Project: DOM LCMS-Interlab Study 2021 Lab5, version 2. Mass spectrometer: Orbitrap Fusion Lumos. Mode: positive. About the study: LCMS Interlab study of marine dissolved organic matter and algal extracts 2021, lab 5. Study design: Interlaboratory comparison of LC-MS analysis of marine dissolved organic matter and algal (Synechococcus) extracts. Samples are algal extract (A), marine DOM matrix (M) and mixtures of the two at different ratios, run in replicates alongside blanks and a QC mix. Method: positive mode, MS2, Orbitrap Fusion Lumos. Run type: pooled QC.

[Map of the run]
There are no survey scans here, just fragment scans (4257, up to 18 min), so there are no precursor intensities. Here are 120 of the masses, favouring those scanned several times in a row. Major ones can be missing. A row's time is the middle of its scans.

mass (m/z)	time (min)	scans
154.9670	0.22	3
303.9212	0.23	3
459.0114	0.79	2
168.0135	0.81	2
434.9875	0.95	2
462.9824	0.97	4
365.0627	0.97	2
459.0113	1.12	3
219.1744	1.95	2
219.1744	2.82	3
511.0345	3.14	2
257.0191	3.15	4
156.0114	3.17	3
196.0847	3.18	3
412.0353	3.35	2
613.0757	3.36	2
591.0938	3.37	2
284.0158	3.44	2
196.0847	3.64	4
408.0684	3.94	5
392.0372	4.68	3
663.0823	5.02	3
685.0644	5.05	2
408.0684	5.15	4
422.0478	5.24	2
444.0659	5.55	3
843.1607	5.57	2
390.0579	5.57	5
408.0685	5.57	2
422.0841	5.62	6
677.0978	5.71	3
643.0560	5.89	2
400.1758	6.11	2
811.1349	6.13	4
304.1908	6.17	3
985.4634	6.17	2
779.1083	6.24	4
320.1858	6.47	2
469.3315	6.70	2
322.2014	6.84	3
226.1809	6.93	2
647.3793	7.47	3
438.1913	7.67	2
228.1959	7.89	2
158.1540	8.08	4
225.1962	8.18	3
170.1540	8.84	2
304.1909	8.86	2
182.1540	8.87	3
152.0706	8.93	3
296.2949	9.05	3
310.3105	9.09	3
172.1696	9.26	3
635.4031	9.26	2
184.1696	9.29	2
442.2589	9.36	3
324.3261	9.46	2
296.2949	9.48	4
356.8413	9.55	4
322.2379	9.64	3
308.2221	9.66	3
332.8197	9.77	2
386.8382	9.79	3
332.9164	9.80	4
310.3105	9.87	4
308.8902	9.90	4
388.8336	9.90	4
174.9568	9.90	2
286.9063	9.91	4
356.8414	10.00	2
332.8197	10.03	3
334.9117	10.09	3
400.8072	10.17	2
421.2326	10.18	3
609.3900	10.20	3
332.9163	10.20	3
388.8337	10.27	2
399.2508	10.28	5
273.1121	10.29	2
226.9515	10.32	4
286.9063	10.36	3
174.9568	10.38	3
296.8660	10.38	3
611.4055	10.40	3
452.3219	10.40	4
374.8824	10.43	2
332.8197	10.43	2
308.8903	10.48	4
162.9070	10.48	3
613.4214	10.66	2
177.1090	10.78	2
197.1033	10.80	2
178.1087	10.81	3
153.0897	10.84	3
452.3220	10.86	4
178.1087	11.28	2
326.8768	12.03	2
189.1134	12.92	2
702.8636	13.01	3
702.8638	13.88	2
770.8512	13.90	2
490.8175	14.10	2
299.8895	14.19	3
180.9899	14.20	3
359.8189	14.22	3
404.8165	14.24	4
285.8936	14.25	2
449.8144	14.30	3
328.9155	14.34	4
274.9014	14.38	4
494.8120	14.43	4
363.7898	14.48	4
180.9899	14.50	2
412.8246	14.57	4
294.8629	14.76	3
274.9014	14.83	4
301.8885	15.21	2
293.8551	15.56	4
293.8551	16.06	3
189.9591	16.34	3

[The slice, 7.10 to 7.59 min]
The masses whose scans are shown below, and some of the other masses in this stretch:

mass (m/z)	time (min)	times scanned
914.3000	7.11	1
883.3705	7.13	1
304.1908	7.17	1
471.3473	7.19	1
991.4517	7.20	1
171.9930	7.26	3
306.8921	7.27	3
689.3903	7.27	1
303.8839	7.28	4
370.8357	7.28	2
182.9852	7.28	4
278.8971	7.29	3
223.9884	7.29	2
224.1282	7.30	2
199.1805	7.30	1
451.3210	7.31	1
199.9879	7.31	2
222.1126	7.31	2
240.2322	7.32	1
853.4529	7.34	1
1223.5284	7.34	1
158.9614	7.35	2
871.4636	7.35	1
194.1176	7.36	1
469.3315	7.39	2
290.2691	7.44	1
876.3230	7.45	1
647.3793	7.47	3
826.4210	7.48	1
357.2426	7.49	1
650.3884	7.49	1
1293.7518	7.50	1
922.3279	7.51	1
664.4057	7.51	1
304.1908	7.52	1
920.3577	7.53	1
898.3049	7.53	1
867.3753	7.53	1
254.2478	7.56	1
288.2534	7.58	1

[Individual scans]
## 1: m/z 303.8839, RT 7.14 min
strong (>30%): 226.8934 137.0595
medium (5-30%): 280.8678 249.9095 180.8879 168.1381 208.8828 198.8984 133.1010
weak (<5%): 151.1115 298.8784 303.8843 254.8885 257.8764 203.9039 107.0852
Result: Reads as inorganic or metal-containing ion. This scan alone may not settle the call.

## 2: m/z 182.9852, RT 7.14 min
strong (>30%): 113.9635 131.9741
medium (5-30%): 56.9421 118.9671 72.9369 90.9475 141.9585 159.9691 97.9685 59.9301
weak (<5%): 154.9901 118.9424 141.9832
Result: Reads as inorganic or metal-containing ion.

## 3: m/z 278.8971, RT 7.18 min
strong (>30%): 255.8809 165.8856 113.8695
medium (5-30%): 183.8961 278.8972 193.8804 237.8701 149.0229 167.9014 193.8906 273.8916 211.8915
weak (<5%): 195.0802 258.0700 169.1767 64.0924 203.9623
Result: Reads as inorganic or metal-containing ion.

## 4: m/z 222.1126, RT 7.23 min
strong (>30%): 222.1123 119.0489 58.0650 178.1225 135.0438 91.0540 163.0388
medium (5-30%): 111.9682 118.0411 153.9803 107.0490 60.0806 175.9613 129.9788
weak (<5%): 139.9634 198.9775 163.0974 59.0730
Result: Ion formula C12H16NO3+; adduct and structure open.
Annotated peaks:
58.0650 C3H8N+
60.0806 C3H10N+
91.0540 C7H7+
107.0490 C7H7O+
118.0411 C8H6O+•
119.0489 C8H7O+
135.0438 C8H7O2+
163.0388 C9H7O3+
178.1225 C11H16NO+
222.1123 C12H16NO3+ (precursor)

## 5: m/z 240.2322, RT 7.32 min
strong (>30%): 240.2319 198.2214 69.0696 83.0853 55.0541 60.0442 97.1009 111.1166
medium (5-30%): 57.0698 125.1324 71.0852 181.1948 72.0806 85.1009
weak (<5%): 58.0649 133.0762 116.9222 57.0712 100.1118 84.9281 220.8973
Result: Ion formula C15H30NO+; adduct and structure open.
Annotated peaks:
55.0541 C4H7+
57.0698 C4H9+
58.0649 C3H8N+
60.0442 C2H6NO+
69.0696 C5H9+
71.0852 C5H11+
72.0806 C4H10N+
83.0853 C6H11+
85.1009 C6H13+
97.1009 C7H13+
100.1118 C6H14N+
111.1166 C8H15+
125.1324 C9H17+
181.1948 C13H25+
198.2214 C13H28N+
240.2319 C15H30NO+ (precursor)

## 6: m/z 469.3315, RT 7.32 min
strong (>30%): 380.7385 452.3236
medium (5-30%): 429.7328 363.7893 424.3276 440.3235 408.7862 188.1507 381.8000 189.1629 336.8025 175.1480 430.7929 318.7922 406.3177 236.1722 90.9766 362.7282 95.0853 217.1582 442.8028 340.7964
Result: Ion formula probably C30H45O4+. Much of the strong signal is not assigned to this ion.

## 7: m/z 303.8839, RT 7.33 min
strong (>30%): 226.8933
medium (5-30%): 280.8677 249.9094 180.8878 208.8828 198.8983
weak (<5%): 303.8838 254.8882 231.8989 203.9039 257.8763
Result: Reads as inorganic or metal-containing ion.

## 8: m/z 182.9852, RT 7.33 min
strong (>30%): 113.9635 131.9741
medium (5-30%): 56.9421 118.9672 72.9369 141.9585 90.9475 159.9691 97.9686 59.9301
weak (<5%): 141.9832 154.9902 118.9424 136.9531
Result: Reads as inorganic or metal-containing ion.

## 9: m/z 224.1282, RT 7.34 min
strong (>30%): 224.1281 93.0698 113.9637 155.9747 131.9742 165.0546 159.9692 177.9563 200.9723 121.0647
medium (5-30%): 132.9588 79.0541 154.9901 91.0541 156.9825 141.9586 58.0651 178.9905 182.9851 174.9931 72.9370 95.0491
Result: Ion formula probably C12H18NO3+. Much of the strong signal is not assigned to this ion.

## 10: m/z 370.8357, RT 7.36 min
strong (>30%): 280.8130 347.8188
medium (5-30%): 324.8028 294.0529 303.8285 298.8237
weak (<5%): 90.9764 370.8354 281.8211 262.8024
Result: Reads as inorganic or metal-containing ion.

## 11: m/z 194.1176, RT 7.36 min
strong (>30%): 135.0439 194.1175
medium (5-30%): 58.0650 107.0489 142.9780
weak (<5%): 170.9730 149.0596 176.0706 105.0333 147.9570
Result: C11H16NO2+; most likely C11H16NO2 as [M]+. No structure assigned.
Chance of each structure for C11H16NO2 [M]+:
(4-carboxyphenyl)methyl-trimethylazanium, C[N+](C)(C)Cc1ccc(C(=O)O)cc1: 57%
(3-carboxyphenyl)methyl-trimethylazanium, C[N+](C)(C)Cc1cccc(C(=O)O)c1: 6%
other: 37%
Annotated peaks:
58.0650 C3H8N+
107.0489 C7H7O+
135.0439 C8H7O2+
194.1175 C11H16NO2+ (precursor)

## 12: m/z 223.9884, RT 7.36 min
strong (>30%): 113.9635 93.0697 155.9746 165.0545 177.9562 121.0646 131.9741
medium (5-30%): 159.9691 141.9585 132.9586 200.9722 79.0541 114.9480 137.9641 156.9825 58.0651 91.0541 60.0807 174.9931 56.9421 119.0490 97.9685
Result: Reads as inorganic or metal-containing ion.

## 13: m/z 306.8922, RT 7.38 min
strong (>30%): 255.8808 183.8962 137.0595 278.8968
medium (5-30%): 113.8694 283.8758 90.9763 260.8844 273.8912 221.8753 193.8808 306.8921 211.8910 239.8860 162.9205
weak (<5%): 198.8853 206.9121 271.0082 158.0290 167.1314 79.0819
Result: Reads as inorganic or metal-containing ion.

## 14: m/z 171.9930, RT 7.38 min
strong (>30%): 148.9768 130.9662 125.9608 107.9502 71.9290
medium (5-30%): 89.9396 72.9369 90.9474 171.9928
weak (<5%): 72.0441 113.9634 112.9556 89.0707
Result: Reads as inorganic or metal-containing ion.

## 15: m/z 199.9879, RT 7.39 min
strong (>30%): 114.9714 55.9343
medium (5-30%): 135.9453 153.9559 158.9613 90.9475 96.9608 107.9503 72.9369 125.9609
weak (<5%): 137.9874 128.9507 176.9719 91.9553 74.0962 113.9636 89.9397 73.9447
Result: Reads as inorganic or metal-containing ion.

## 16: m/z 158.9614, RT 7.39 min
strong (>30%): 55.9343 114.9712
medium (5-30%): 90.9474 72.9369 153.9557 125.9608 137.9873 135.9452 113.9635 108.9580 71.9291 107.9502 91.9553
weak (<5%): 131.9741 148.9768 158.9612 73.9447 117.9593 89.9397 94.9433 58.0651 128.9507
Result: Reads as salt cluster ion.

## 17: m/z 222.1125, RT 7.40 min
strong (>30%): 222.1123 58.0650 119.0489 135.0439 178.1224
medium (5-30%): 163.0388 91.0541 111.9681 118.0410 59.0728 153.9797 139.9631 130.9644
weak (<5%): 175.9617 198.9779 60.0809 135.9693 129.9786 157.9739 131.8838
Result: Ion formula C12H16NO3+; adduct and structure open.
Annotated peaks:
58.0650 C3H8N+
60.0809 C3H10N+
91.0541 C7H7+
118.0410 C8H6O+•
119.0489 C8H7O+
135.0439 C8H7O2+
163.0388 C9H7O3+
178.1224 C11H16NO+
222.1123 C12H16NO3+ (precursor)

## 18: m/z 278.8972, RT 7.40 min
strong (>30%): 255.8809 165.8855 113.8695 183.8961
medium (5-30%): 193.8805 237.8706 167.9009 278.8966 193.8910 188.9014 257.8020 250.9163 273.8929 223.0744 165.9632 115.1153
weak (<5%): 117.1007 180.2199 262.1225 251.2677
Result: Reads as inorganic or metal-containing ion.

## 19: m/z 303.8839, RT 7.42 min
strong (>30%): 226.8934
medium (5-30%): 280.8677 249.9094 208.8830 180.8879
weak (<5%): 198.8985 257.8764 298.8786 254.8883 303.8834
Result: Reads as inorganic or metal-containing ion.

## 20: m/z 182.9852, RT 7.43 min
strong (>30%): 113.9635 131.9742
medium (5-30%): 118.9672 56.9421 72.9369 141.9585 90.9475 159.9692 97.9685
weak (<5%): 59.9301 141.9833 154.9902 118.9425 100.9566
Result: Reads as inorganic or metal-containing ion.

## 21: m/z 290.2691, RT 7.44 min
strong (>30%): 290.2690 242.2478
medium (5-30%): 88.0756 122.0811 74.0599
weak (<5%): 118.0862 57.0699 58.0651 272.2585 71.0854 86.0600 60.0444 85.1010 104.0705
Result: C16H36NO3+; most likely C16H35NO3 as [M+H]+. No structure assigned. Likely class: Organonitrogen compounds.
Chance of each structure for C16H35NO3 [M+H]+:
N,N-bis(2-hydroxyethyl)dodecan-1-amine oxide, CCCCCCCCCCCC[N+]([O-])(CCO)CCO: 49%
other: 51%
Annotated peaks:
57.0699 C4H9+
58.0651 C3H8N+
71.0854 C5H11+
74.0599 C3H8NO+
88.0756 C4H10NO+
118.0862 C5H12NO2+
122.0811 C4H12NO3+
242.2478 C15H32NO+
272.2585 C16H34NO2+
290.2690 C16H36NO3+ (precursor)

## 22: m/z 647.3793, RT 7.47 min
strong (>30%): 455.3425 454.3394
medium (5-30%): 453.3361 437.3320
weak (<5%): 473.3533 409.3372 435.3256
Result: Ion formula probably C36H55O10+. This scan alone may not settle the call. Much of the strong signal is not assigned to this ion.

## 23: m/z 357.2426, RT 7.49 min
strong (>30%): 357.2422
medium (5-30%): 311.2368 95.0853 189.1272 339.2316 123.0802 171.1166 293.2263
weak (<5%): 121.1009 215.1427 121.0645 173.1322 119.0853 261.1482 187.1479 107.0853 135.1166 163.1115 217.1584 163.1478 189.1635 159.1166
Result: C23H33O3+; most likely C23H32O3 as [M+H]+. No structure assigned.
Annotated peaks:
95.0853 C7H11+
107.0853 C8H11+
119.0853 C9H11+
121.0645 C8H9O+
121.1009 C9H13+
123.0802 C8H11O+
135.1166 C10H15+
159.1166 C12H15+
163.1115 C11H15O+
163.1478 C12H19+
171.1166 C13H15+
173.1322 C13H17+
187.1479 C14H19+
189.1272 C13H17O+
189.1635 C14H21+
215.1427 C15H19O+
217.1584 C15H21O+
261.1482 C16H21O3+
293.2263 C22H29+
311.2368 C22H31O+
339.2316 C23H31O2+
357.2422 C23H33O3+ (precursor)

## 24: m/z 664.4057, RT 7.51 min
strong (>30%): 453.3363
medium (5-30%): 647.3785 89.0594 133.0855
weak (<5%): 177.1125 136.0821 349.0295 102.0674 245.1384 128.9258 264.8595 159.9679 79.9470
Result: Likely CC1(C(=O)O)CCC2(C)CCC3(C)C(=CC(=O)C4C5(C)CCC(OC6OC(C(=O)O)C(O)C(O)C6O)C(C)(C)C5CCC43C)C2C1 or a close isomer (C36H54O10, [M+NH4]+).
Chance of each structure for C36H54O10 [M+NH4]+:
CC1(C(=O)O)CCC2(C)CCC3(C)C(=CC(=O)C4C5(C)CCC(OC6OC(C(=O)O)C(O)C(O)C6O)C(C)(C)C5CCC43C)C2C1: 13%
other: 87%
Annotated peaks:
453.3363 C30H45O3+
647.3785 C36H55O10+

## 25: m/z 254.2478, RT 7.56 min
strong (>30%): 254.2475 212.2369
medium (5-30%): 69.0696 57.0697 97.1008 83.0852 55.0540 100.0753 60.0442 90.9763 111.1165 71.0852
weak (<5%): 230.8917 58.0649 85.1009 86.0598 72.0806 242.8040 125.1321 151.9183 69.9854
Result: C16H32NO+; most likely C16H31NO as [M+H]+. No structure assigned.
Annotated peaks:
55.0540 C4H7+
57.0697 C4H9+
58.0649 C3H8N+
60.0442 C2H6NO+
69.0696 C5H9+
71.0852 C5H11+
72.0806 C4H10N+
83.0852 C6H11+
85.1009 C6H13+
86.0598 C4H8NO+
97.1008 C7H13+
100.0753 C5H10NO+
111.1165 C8H15+
125.1321 C9H17+
212.2369 C14H30N+
254.2475 C16H32NO+ (precursor)

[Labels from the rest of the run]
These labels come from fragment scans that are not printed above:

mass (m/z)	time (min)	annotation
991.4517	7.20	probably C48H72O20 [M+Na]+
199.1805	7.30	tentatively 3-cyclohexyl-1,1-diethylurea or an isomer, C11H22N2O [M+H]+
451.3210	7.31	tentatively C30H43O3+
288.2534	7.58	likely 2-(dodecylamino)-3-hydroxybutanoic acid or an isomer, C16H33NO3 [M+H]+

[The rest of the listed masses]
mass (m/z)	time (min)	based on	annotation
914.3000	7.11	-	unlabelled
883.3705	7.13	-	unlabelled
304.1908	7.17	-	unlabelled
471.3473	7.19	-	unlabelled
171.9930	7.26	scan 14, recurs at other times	probably an inorganic or metal-containing ion (perhaps background, or a peak's tail)
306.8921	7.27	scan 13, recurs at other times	probably an inorganic or metal-containing ion (perhaps background, or a peak's tail)
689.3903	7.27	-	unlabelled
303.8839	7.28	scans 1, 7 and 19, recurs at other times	probably an inorganic or metal-containing ion (perhaps background, or a peak's tail)
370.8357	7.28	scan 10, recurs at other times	probably an inorganic or metal-containing ion (perhaps background, or a peak's tail)
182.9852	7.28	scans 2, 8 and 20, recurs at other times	probably an inorganic or metal-containing ion (perhaps background, or a peak's tail)
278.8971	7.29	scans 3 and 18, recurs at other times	probably an inorganic or metal-containing ion (perhaps background, or a peak's tail)
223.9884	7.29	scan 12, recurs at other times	probably an inorganic or metal-containing ion (perhaps background, or a peak's tail)
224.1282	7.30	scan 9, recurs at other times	tentatively C12H18NO3+ (the spectrum may be mixed) (perhaps background, or a peak's tail)
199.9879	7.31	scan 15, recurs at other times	probably an inorganic or metal-containing ion (perhaps background, or a peak's tail)
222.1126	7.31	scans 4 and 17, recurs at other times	C12H16NO3+ (perhaps background, or a peak's tail)
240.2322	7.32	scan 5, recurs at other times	C15H30NO+ (perhaps background, or a peak's tail)
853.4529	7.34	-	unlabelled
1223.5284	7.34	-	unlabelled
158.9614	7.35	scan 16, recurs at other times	probably a salt cluster ion (perhaps background, or a peak's tail)
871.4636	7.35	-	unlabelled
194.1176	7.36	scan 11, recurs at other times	probably C11H16NO2 [M]+ (perhaps background, or a peak's tail)
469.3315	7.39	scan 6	tentatively C30H45O4+ (the spectrum may be mixed)
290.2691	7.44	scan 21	probably C16H35NO3 [M+H]+
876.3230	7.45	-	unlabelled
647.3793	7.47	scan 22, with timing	probably [M+H]+ of the molecule that gives 664.4057 (C36H54O10)
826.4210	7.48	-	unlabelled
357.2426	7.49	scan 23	probably C23H32O3 [M+H]+
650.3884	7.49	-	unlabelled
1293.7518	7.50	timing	probably [2M+H]+ of the molecule that gives 664.4057 (C36H54O10)
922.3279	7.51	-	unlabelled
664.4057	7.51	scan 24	likely CC1(C(=O)O)CCC2(C)CCC3(C)C(=CC(=O)C4C5(C)CCC(OC6OC(C(=O)O)C(O)C(O)C6O)C(C)(C)C5CCC43C)C2C1 or an isomer, C36H54O10 [M+NH4]+
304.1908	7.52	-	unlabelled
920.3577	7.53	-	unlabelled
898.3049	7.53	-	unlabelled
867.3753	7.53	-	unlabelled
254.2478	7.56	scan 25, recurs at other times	probably C16H31NO [M+H]+ (perhaps background, or a peak's tail)

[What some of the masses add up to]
- At 7.51 min, 3 masses probably come from one molecule, likely CC1(C(=O)O)CCC2(C)CCC3(C)C(=CC(=O)C4C5(C)CCC(OC6OC(C(=O)O)C(O)C(O)C6O)C(C)(C)C5CCC43C)C2C1 or an isomer (C36H54O10): 664.4057 [M+NH4]+, 647.3793 [M+H]+ and 1293.7518 [2M+H]+.